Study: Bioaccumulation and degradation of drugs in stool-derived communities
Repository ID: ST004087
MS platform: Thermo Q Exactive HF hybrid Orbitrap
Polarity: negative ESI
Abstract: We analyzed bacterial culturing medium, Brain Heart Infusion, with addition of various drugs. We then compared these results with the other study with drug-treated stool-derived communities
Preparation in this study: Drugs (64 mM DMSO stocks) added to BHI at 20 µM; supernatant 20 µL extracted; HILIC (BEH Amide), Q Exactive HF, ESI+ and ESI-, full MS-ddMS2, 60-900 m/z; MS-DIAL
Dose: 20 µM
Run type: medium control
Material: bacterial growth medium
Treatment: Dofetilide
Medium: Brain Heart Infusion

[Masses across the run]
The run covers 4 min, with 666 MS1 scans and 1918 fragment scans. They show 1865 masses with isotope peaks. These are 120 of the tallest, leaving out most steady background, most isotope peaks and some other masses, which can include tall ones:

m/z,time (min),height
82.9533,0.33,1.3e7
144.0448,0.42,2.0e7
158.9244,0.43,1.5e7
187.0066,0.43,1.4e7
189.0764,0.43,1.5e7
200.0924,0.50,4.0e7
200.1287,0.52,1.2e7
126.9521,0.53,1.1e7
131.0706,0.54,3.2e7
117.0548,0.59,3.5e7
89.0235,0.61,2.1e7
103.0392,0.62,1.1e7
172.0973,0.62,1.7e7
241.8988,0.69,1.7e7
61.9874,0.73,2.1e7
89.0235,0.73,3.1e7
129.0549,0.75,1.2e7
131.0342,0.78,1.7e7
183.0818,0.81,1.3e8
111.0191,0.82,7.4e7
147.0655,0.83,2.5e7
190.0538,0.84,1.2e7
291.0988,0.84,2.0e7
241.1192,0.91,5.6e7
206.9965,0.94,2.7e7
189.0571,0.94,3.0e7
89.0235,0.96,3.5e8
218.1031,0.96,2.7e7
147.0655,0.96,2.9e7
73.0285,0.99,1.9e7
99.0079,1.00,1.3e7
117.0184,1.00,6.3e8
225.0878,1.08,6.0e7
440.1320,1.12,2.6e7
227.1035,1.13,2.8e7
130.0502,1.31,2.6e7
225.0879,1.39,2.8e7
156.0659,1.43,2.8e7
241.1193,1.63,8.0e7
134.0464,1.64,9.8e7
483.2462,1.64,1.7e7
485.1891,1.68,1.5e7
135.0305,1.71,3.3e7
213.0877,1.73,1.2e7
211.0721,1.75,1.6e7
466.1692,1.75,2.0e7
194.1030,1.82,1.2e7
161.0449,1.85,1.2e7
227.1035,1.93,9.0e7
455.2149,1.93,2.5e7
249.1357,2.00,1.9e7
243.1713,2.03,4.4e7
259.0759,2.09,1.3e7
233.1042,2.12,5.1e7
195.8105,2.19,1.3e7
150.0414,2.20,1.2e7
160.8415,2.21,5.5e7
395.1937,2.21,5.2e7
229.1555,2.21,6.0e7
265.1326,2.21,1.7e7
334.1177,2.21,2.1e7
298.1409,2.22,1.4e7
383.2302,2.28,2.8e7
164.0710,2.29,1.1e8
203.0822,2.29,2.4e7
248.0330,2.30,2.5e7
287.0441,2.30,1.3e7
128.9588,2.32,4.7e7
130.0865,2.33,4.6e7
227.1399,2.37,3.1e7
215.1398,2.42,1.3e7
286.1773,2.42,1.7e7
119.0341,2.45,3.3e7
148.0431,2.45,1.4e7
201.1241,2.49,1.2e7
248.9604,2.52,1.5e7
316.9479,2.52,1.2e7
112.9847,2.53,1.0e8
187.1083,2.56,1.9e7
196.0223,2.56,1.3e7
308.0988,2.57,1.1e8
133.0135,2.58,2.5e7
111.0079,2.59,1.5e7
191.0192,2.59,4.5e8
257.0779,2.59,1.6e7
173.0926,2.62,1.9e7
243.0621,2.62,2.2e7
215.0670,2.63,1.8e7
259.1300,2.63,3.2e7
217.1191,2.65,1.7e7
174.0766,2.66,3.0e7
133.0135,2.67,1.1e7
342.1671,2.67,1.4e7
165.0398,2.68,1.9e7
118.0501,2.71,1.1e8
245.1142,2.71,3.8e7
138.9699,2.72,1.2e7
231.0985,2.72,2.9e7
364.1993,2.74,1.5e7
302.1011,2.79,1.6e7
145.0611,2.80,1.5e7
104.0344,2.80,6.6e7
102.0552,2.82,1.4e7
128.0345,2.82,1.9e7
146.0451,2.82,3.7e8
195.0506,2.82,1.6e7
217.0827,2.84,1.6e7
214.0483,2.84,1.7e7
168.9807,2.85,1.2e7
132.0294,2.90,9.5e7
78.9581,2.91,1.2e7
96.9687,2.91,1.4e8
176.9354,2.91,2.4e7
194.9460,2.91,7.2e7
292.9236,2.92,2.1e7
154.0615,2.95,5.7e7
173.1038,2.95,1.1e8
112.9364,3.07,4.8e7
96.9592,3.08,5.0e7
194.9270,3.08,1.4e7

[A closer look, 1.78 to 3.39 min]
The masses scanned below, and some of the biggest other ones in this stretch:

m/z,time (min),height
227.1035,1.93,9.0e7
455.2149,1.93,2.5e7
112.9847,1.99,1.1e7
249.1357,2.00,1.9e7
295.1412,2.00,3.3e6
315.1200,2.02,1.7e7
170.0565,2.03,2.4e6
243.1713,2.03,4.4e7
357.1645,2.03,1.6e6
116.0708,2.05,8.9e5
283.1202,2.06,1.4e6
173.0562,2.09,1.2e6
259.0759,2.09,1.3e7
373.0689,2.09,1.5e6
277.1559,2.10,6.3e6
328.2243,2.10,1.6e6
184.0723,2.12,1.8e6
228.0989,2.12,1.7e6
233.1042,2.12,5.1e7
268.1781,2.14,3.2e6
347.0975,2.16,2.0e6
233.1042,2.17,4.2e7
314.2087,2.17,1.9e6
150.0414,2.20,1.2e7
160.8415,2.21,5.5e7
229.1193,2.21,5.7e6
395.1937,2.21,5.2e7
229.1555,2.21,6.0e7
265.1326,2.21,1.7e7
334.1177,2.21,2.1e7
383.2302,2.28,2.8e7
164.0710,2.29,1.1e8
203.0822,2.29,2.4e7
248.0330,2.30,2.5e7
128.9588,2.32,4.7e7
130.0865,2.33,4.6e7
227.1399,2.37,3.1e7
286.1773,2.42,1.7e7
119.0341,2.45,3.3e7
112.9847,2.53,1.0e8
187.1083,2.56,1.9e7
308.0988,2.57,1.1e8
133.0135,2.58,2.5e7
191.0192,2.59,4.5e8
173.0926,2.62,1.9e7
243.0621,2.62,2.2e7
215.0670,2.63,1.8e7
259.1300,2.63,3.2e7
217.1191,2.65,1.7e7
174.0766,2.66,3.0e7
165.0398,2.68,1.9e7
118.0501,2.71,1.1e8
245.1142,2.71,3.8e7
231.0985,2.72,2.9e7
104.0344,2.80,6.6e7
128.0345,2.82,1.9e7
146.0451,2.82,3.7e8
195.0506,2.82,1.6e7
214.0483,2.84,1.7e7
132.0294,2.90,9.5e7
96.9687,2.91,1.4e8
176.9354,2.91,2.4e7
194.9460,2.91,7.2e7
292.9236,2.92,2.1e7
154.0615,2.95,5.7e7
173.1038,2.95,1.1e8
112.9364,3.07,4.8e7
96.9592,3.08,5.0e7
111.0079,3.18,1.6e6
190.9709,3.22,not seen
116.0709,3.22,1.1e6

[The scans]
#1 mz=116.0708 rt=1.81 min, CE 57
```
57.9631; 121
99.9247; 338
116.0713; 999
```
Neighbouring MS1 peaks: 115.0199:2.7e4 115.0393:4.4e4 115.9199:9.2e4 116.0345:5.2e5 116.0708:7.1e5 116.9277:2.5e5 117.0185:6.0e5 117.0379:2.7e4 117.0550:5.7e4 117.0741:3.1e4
Best ion formula, uncertain: C5H10NO2-. A better scan would help confirm this.

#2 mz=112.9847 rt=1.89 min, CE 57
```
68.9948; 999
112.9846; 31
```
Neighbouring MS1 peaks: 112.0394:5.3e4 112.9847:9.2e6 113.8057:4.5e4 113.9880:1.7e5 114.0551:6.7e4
Likely Trifluoroacetic acid, O=C(O)C(F)(F)F (C2HF3O2, [M-H]-). (p = 0.77). Likely class: Carboxylic acids and derivatives. A better scan would help confirm this.
Possible structures for C2HF3O2 [M-H]- (probability):
- Trifluoroacetic acid, O=C(O)C(F)(F)F 77%
- none of these 23%
Peak formulas, by exact mass:
- 112.9846: C2F3O2- (precursor)
- 68.9948: CF3-

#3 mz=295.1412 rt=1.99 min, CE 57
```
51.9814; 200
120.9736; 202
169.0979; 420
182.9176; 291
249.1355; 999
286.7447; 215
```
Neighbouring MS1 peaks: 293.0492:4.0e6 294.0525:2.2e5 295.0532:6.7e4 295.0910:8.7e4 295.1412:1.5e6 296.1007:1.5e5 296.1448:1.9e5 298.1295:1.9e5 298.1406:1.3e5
Ion formula C13H19N4O4-; adduct and structure open. (p = 0.98). Likely class: Carboxylic acids and derivatives. This ion alone may not settle the call.
Peak formulas, by exact mass:
- 249.1355: C12H17N4O2-
- 169.0979: C8H13N2O2-

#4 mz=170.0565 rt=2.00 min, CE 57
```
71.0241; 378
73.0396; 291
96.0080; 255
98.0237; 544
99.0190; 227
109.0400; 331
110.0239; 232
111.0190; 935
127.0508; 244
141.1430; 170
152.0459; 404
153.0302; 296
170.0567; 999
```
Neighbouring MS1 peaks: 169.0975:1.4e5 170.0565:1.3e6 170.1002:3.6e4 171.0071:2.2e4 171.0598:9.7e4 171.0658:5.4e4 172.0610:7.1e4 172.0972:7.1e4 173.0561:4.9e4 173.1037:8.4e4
Ion formula C6H8N3O3-; adduct and structure open. (p = 1.00). Likely class: Carboxylic acids and derivatives.
Peak formulas, by exact mass:
- 170.0567: C6H8N3O3- (precursor)
- 153.0302: C6H5N2O3-
- 152.0459: C6H6N3O2-
- 127.0508: C5H7N2O2-
- 111.0190: C4H3N2O2-
- 110.0239: C5H4NO2-
- 109.0400: C5H5N2O-
- 99.0190: C3H3N2O2-
- 98.0237: C4H4NO2-
- 96.0080: C4H2NO2-
- 73.0396: C2H5N2O-
- 71.0241: C2H3N2O-

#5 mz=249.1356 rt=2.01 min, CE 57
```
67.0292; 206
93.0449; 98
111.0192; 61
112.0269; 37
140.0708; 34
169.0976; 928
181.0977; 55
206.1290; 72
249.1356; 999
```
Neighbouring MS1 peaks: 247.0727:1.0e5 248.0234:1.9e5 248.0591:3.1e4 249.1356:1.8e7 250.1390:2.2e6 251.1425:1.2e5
[M-H]- of C12H18N4O2; a weak lead is Cyclo(histidyl-leucyl), CC(C)CC1NC(=O)C(Cc2cnc[nH]2)NC1=O or something close to it. (p = 0.67). Likely class: Carboxylic acids and derivatives.
Peak formulas, by exact mass:
- 249.1356: C12H17N4O2- (precursor)
- 206.1290: C11H16N3O-
- 181.0977: C9H13N2O2-
- 169.0976: C8H13N2O2-
- 111.0192: C4H3N2O2-
- 93.0449: C5H5N2-
- 67.0292: C3H3N2-

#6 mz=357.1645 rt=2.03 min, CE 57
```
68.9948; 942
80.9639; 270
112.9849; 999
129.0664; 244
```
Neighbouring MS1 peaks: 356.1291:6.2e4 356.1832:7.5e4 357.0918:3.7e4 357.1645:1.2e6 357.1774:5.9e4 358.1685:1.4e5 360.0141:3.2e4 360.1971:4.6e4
Ion formula C14H24F3N2O5-; adduct and structure open. (p = 0.98). Likely class: Carboxylic acids and derivatives. This ion alone may not settle the call.
Peak formulas, by exact mass:
- 129.0664: C5H9N2O2-
- 112.9849: C2F3O2-
- 68.9948: CF3-

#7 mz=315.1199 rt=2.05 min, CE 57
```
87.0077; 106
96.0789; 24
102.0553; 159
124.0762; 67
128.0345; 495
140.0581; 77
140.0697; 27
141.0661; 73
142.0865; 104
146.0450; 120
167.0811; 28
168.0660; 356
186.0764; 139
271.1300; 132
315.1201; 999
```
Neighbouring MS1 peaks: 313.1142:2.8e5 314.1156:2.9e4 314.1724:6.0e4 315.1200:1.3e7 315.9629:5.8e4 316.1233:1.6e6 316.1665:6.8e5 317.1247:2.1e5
Ion formula C13H19N2O7-; adduct and structure open. (p = 1.00). Likely class: Carboxylic acids and derivatives.
Peak formulas, by exact mass:
- 315.1201: C13H19N2O7- (precursor)
- 271.1300: C12H19N2O5-
- 186.0764: C8H12NO4-
- 168.0660: C8H10NO3-
- 167.0811: C8H11N2O2-
- 146.0450: C5H8NO4-
- 142.0865: C7H12NO2-
- 141.0661: C6H9N2O2-
- 140.0697: C7H10NO2-
- 128.0345: C5H6NO3-
- 124.0762: C7H10NO-
- 102.0553: C4H8NO2-
- 87.0077: C3H3O3-

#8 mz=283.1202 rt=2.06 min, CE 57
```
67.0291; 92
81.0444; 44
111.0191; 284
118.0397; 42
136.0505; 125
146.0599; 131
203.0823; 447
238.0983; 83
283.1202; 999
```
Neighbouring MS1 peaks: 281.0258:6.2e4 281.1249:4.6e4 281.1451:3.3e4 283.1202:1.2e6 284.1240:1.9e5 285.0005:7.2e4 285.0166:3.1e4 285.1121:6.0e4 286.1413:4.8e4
Ion formula C15H15N4O2-; adduct and structure open. (p = 0.91). Likely class: Carboxylic acids and derivatives.
Peak formulas, by exact mass:
- 283.1202: C15H15N4O2- (precursor)
- 238.0983: C14H12N3O-
- 203.0823: C11H11N2O2-
- 146.0599: C9H8NO-
- 136.0505: C6H6N3O-
- 118.0397: C6H4N3-
- 111.0191: C4H3N2O2-
- 81.0444: C4H5N2-
- 67.0291: C3H3N2-

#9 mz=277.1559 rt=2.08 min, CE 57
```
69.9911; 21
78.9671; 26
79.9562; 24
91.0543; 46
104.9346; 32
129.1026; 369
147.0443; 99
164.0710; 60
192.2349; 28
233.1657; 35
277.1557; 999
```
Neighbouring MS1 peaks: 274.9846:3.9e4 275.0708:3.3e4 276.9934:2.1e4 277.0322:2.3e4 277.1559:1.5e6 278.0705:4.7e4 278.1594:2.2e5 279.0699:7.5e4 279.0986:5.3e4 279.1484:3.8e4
Ion formula C15H21N2O3-; adduct and structure open. (p = 1.00). Likely class: Carboxylic acids and derivatives.
Peak formulas, by exact mass:
- 277.1557: C15H21N2O3- (precursor)
- 233.1657: C14H21N2O-
- 164.0710: C9H10NO2-
- 147.0443: C9H7O2-
- 129.1026: C6H13N2O-
- 91.0543: C7H7-

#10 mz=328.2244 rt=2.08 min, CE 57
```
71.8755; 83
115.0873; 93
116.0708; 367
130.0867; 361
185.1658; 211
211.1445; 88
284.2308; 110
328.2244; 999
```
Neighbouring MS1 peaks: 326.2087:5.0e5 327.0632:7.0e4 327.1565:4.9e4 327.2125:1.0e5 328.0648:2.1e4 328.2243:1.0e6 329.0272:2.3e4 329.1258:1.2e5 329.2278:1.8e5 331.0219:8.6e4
C16H30N3O4-; most likely C16H31N3O4 as [M-H]-. No structure assigned. (p = 0.98).
Possible structures for C16H31N3O4 [M-H]- (probability):
- Val-Ile-Val, CCC(C)C(NC(=O)C(N)C(C)C)C(=O)NC(C(=O)O)C(C)C 4%
- Val-Val-Ile, CCC(C)C(NC(=O)C(NC(=O)C(N)C(C)C)C(C)C)C(=O)O 3%
- Val-Leu-Val, CC(C)CC(NC(=O)C(N)C(C)C)C(=O)NC(C(=O)O)C(C)C 3%
- none of these 90%
Peak formulas, by exact mass:
- 328.2244: C16H30N3O4- (precursor)
- 284.2308: C15H30N3O2-
- 211.1445: C11H19N2O2-
- 185.1658: C10H21N2O-
- 130.0867: C6H12NO2-
- 116.0708: C5H10NO2-
- 115.0873: C5H11N2O-

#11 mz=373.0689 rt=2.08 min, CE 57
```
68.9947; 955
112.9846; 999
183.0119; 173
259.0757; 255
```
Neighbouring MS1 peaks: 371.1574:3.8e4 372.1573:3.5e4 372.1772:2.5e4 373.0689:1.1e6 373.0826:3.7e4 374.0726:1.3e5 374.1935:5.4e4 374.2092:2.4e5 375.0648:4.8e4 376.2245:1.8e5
Ion formula C12H16F3N2O6S-; adduct and structure open. (p = 0.98). Likely class: Carboxylic acids and derivatives. This ion alone may not settle the call.
Peak formulas, by exact mass:
- 68.9947: CF3-

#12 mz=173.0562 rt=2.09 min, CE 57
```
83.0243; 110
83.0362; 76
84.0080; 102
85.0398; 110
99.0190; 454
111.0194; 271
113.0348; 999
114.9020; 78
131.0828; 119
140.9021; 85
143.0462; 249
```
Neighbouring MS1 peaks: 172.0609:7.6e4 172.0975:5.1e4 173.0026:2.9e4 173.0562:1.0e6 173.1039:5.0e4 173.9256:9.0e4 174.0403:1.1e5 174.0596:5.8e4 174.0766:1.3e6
Ion formula C6H9N2O4-; adduct and structure open. (p = 1.00).
Peak formulas, by exact mass:
- 143.0462: C5H7N2O3-
- 113.0348: C4H5N2O2-
- 111.0194: C4H3N2O2-
- 99.0190: C3H3N2O2-
- 85.0398: C3H5N2O-
- 84.0080: C3H2NO2-
- 83.0243: C3H3N2O-

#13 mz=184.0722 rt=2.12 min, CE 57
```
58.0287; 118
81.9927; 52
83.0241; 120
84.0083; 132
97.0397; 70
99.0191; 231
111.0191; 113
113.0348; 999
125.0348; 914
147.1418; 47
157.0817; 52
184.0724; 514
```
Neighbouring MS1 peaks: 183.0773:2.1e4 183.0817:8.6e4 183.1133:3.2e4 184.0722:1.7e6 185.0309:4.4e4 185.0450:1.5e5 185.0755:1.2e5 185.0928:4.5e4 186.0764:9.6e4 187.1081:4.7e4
Ion formula C7H10N3O3-; adduct and structure open. (p = 1.00). Likely class: Carboxylic acids and derivatives.
Peak formulas, by exact mass:
- 184.0724: C7H10N3O3- (precursor)
- 125.0348: C5H5N2O2-
- 113.0348: C4H5N2O2-
- 111.0191: C4H3N2O2-
- 99.0191: C3H3N2O2-
- 97.0397: C4H5N2O-
- 84.0083: C3H2NO2-
- 83.0241: C3H3N2O-
- 81.9927: C3NO2-
- 58.0287: C2H4NO-

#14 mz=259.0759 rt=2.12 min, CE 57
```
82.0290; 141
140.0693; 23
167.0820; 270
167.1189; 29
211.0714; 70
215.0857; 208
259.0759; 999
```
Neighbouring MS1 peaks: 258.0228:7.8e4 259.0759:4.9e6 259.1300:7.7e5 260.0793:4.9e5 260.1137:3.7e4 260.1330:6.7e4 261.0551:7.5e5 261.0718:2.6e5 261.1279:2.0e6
Ion formula C10H15N2O4S-; adduct and structure open. (p = 1.00). Likely class: Carboxylic acids and derivatives.
Peak formulas, by exact mass:
- 259.0759: C10H15N2O4S- (precursor)
- 215.0857: C9H15N2O2S-
- 211.0714: C9H11N2O4-
- 167.1189: C9H15N2O-
- 167.0820: C8H11N2O2-
- 82.0290: C4H4NO-

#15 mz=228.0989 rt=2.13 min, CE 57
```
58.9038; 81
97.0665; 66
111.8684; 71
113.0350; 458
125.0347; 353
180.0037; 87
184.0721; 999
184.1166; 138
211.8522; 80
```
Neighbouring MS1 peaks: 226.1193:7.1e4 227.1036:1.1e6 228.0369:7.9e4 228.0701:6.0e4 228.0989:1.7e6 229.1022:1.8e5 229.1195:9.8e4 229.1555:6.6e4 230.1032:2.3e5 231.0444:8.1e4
C9H14N3O4-; most likely C9H15N3O4 as [M-H]-. No structure assigned. (p = 0.98).
Possible structures for C9H15N3O4 [M-H]- (probability):
- 3-[5-(1-hydroxyethyl)-3,6-dioxopiperazin-2-yl]propanamide, CC(O)C1NC(=O)C(CCC(N)=O)NC1=O (in silico) 8%
- CC1NC(=O)CNC(=O)C(C(C)O)NC1=O (in silico) 3%
- none of these 89%
Peak formulas, by exact mass:
- 184.0721: C7H10N3O3-
- 125.0347: C5H5N2O2-
- 113.0350: C4H5N2O2-
- 97.0665: C6H9O-

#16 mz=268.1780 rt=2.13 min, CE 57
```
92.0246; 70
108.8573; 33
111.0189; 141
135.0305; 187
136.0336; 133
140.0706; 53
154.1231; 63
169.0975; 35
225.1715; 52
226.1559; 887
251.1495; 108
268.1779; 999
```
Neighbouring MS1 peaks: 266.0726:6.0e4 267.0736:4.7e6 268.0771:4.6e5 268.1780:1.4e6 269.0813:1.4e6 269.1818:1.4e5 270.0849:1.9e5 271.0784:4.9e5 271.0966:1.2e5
Best ion formula, uncertain: C12H22N5O2-. (p = 0.83). Likely class: Carboxylic acids and derivatives.
Peak formulas, by exact mass:
- 268.1779: C12H22N5O2- (precursor)
- 251.1495: C12H19N4O2-
- 226.1559: C11H20N3O2-
- 225.1715: C11H21N4O-
- 154.1231: C9H16NO-
- 140.0706: C7H10NO2-
- 135.0305: C5H3N4O-
- 111.0189: C4H3N2O2-
- 92.0246: C4H2N3-

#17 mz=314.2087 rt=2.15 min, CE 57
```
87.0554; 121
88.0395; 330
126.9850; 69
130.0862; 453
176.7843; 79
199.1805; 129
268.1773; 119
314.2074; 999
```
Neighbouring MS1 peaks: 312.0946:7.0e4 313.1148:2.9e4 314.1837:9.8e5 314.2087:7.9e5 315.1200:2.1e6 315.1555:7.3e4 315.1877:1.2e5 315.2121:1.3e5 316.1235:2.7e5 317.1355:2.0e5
C15H28N3O4-; most likely C15H29N3O4 as [M-H]-. No structure assigned. (p = 0.96).
Possible structures for C15H29N3O4 [M-H]- (probability):
- Ala-Leu-Leu, CC(C)CC(NC(=O)C(CC(C)C)NC(=O)C(C)N)C(=O)O 20%
- Ala-Ile-Ile, CCC(C)C(NC(=O)C(NC(=O)C(C)N)C(C)CC)C(=O)O 7%
- Ala-Leu-Ile, CCC(C)C(NC(=O)C(CC(C)C)NC(=O)C(C)N)C(=O)O 7%
- Ala-Ile-Leu, CCC(C)C(NC(=O)C(C)N)C(=O)NC(CC(C)C)C(=O)O 6%
- none of these 60%
Peak formulas, by exact mass:
- 314.2074: C15H28N3O4- (precursor)
- 199.1805: C11H23N2O-
- 130.0862: C6H12NO2-
- 88.0395: C3H6NO2-
- 87.0554: C3H7N2O-

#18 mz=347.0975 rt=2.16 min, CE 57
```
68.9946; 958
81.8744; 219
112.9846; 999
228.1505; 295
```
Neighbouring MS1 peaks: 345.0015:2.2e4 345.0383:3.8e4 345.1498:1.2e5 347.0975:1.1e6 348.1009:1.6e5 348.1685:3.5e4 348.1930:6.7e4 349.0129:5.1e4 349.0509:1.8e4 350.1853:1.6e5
Ion formula C13H16N4NaO6-; adduct and structure open. This ion alone may not settle the call. (p = 0.94).
Peak formulas, by exact mass:
- 112.9846: C2H2NaO4-
- 68.9946: CH2NaO2-

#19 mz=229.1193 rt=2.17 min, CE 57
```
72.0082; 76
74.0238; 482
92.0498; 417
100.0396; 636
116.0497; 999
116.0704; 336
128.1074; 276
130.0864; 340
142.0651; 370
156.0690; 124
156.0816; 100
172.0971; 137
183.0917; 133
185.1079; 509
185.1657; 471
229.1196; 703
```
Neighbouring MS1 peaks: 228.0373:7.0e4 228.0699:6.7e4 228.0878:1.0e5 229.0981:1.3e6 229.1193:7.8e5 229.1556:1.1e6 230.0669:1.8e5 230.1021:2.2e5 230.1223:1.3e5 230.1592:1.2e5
C10H17N2O4-; most likely C10H18N2O4 as [M-H]-. No structure assigned. (p = 0.90). Likely class: Carboxylic acids and derivatives.
Peak formulas, by exact mass:
- 229.1196: C10H17N2O4- (precursor)
- 172.0971: C8H14NO3-
- 130.0864: C6H12NO2-
- 128.1074: C7H14NO-
- 116.0704: C5H10NO2-
- 116.0497: C8H6N-
- 100.0396: C4H6NO2-
- 92.0498: C6H6N-
- 74.0238: C2H4NO2-
- 72.0082: C2H2NO2-

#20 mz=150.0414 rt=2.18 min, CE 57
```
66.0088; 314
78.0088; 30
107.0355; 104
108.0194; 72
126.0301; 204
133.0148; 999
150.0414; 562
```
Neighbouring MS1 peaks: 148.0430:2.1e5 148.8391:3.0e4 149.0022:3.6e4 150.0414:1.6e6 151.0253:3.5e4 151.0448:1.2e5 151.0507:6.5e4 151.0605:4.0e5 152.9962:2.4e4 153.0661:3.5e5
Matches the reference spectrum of guanine. Formula C5H5N5O, ion [M-H]-, structure Nc1nc2nc[nH]c2c(=O)[nH]1. Compound class: Organoheterocyclic compounds > Imidazopyrimidines.
Peak formulas, by exact mass:
- 150.0414: C5H4N5O- (precursor)
- 108.0194: C4H2N3O-
- 107.0355: C4H3N4-
- 78.0088: C3N3-

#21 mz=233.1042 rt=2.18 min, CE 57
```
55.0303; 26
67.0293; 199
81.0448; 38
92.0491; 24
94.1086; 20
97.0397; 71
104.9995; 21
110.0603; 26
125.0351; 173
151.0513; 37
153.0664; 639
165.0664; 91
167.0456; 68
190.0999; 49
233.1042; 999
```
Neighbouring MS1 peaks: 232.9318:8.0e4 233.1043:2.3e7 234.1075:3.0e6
Tentative: Cyclo(his-pro) (C11H14N4O2, [M-H]-), O=C1NC(Cc2cnc[nH]2)C(=O)N2CCCC12, or a close isomer. Compound class: Organic acids and derivatives > Carboxylic acids and derivatives.
Peak formulas, by exact mass:
- 233.1042: C11H13N4O2- (precursor)
- 165.0664: C8H9N2O2-
- 153.0664: C7H9N2O2-
- 151.0513: C7H7N2O2-
- 125.0351: C5H5N2O2-
- 97.0397: C4H5N2O-
- 81.0448: C4H5N2-
- 67.0293: C3H3N2-

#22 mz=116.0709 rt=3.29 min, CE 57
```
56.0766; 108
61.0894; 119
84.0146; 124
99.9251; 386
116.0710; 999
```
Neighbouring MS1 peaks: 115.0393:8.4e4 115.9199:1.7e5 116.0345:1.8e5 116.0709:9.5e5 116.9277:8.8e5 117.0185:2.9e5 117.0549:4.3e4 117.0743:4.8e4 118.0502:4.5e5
Best ion formula, uncertain: C5H10NO2-.

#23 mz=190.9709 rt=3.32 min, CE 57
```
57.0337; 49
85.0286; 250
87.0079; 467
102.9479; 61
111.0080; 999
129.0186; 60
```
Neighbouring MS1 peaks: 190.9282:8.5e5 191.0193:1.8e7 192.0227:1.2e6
No annotation. The spectrum may be mixed.

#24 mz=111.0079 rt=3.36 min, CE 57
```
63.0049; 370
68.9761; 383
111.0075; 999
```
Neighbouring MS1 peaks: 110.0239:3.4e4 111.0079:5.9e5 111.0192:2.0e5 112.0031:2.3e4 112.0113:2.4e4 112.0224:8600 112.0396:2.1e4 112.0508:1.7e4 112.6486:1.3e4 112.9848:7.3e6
Ion formula C5H3O3-; adduct and structure open. A better scan would help confirm this.

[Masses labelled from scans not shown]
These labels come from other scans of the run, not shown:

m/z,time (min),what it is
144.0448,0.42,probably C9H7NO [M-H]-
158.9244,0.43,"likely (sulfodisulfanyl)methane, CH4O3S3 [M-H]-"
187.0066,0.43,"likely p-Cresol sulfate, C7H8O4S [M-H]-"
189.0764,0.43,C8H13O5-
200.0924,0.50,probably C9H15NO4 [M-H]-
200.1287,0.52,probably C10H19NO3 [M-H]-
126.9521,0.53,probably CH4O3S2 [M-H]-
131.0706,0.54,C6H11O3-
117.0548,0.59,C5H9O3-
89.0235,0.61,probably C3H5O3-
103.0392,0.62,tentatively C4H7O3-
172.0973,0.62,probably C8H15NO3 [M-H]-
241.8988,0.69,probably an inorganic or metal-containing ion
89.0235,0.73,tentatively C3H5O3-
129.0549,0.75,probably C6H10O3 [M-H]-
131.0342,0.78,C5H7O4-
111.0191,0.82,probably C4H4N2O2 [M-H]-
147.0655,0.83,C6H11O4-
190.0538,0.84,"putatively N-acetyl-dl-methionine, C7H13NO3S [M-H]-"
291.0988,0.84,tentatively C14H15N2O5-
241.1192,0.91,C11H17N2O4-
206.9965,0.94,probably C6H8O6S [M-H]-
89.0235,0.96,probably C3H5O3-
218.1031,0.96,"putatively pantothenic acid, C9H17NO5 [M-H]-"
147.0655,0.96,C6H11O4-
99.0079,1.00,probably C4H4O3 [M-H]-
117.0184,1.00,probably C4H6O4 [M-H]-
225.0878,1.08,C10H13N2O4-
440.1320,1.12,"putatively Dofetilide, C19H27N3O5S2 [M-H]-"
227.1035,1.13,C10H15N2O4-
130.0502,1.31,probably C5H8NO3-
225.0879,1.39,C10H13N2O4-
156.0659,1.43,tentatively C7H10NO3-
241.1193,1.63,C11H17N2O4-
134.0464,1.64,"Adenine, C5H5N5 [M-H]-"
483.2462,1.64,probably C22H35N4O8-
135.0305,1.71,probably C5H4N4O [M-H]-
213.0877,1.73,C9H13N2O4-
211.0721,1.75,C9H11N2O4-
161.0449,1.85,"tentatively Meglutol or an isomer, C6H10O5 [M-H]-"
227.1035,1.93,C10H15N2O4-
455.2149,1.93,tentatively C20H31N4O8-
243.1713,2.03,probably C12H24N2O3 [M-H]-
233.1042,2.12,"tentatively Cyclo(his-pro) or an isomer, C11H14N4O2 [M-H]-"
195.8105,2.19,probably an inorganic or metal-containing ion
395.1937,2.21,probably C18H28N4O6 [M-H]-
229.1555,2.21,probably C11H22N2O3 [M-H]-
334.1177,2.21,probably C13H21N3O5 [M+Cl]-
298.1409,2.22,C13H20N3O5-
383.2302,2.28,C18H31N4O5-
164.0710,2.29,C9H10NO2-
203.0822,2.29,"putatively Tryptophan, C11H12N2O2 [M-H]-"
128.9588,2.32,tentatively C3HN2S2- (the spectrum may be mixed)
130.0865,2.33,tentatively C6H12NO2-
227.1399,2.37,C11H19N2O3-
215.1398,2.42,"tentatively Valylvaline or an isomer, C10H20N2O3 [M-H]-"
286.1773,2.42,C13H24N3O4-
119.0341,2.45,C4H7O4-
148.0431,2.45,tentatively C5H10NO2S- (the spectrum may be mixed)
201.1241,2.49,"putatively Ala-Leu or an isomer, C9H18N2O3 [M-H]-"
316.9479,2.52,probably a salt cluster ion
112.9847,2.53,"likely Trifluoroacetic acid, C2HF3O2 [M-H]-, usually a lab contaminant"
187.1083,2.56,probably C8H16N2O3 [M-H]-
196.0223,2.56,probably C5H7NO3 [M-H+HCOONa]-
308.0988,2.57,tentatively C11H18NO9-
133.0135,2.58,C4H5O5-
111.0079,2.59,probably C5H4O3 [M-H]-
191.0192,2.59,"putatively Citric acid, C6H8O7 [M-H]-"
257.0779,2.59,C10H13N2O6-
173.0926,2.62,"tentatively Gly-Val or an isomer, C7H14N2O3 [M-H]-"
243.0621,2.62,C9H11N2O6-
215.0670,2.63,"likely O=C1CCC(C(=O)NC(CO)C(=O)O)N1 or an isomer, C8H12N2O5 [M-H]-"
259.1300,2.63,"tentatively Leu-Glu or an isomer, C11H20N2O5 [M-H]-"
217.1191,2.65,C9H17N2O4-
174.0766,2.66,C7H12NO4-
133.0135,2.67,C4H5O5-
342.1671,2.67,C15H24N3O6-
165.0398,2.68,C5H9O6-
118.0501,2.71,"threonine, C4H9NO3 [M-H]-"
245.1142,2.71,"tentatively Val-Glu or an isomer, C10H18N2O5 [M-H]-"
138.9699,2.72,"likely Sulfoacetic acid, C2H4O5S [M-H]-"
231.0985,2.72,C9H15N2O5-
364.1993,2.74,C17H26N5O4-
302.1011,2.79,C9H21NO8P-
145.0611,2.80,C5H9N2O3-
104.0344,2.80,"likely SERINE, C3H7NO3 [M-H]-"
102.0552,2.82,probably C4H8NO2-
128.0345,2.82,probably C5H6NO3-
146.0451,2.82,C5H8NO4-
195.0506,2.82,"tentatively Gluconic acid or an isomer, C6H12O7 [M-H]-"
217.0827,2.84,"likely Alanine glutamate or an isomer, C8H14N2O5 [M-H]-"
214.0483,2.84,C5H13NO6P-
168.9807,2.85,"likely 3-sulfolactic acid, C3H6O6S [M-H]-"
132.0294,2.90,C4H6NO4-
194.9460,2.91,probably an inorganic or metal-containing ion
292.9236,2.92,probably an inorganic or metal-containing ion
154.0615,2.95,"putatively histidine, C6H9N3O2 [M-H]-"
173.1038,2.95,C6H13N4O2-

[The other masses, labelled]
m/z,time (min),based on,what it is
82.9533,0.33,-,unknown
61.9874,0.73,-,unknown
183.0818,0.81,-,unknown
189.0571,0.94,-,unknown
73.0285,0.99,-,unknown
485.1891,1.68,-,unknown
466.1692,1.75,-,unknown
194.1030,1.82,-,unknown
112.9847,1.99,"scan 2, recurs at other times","likely Trifluoroacetic acid, C2HF3O2 [M-H]-, usually a lab contaminant (perhaps background, or a peak's tail)"
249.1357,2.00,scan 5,"tentatively Cyclo(histidyl-leucyl) or an isomer, C12H18N4O2 [M-H]-"
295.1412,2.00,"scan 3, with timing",probably [M+HCOO]- of the molecule that gives 249.1357 (tentatively Cyclo(histidyl-leucyl) or an isomer)
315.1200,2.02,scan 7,C13H19N2O7-
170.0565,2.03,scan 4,C6H8N3O3-
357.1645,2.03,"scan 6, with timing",probably [M+CF3COO]- of the molecule that gives 243.1713 (C12H24N2O3)
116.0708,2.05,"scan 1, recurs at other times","tentatively C5H10NO2- (perhaps background, or a peak's tail)"
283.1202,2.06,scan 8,C15H15N4O2-
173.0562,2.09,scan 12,C6H9N2O4-
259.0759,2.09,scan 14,C10H15N2O4S-
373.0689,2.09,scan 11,probably C12H16F3N2O6S-
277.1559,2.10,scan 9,C15H21N2O3-
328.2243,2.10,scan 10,probably C16H31N3O4 [M-H]-
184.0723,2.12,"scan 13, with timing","C7H10N3O3-, probably an in-source fragment of the molecule that gives 228.0989 (C9H15N3O4)"
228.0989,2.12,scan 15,probably C9H15N3O4 [M-H]-
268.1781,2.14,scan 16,tentatively C12H22N5O2-
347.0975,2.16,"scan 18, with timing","probably C13H16N4NaO6-, though it may just be [M+CF3COO]- of the molecule that gives 233.1042 (tentatively Cyclo(his-pro) or an isomer)"
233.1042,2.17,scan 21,"tentatively Cyclo(his-pro) or an isomer, C11H14N4O2 [M-H]-"
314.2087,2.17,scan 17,probably C15H29N3O4 [M-H]-
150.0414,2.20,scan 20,"putatively guanine, C5H5N5O [M-H]-"
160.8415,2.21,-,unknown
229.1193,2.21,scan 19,probably C10H18N2O4 [M-H]-
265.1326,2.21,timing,probably [M+Cl]- of the molecule that gives 229.1555 (C11H22N2O3)
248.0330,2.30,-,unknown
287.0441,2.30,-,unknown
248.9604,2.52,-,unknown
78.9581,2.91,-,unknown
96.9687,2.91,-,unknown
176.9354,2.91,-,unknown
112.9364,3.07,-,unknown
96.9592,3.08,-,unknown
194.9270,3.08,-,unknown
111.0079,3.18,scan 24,probably C5H3O3-
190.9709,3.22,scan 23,unknown
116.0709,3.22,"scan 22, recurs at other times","tentatively C5H10NO2- (perhaps background, or a peak's tail)"

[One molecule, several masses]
- At 2.00 min, 2 masses probably come from one molecule, tentatively Cyclo(histidyl-leucyl) or an isomer (C12H18N4O2): 249.1357 [M-H]- and 295.1412 [M+HCOO]-.
- At 2.03 min, 2 masses probably come from one molecule, C12H24N2O3: 243.1713 [M-H]- and 357.1645 [M+CF3COO]-.
- At 2.12 min, 2 masses probably come from one molecule, C9H15N3O4: 228.0989 [M-H]- and 184.0723 fragment.
- At 2.21 min, 2 masses probably come from one molecule, C11H22N2O3: 229.1555 [M-H]- and 265.1326 [M+Cl]-.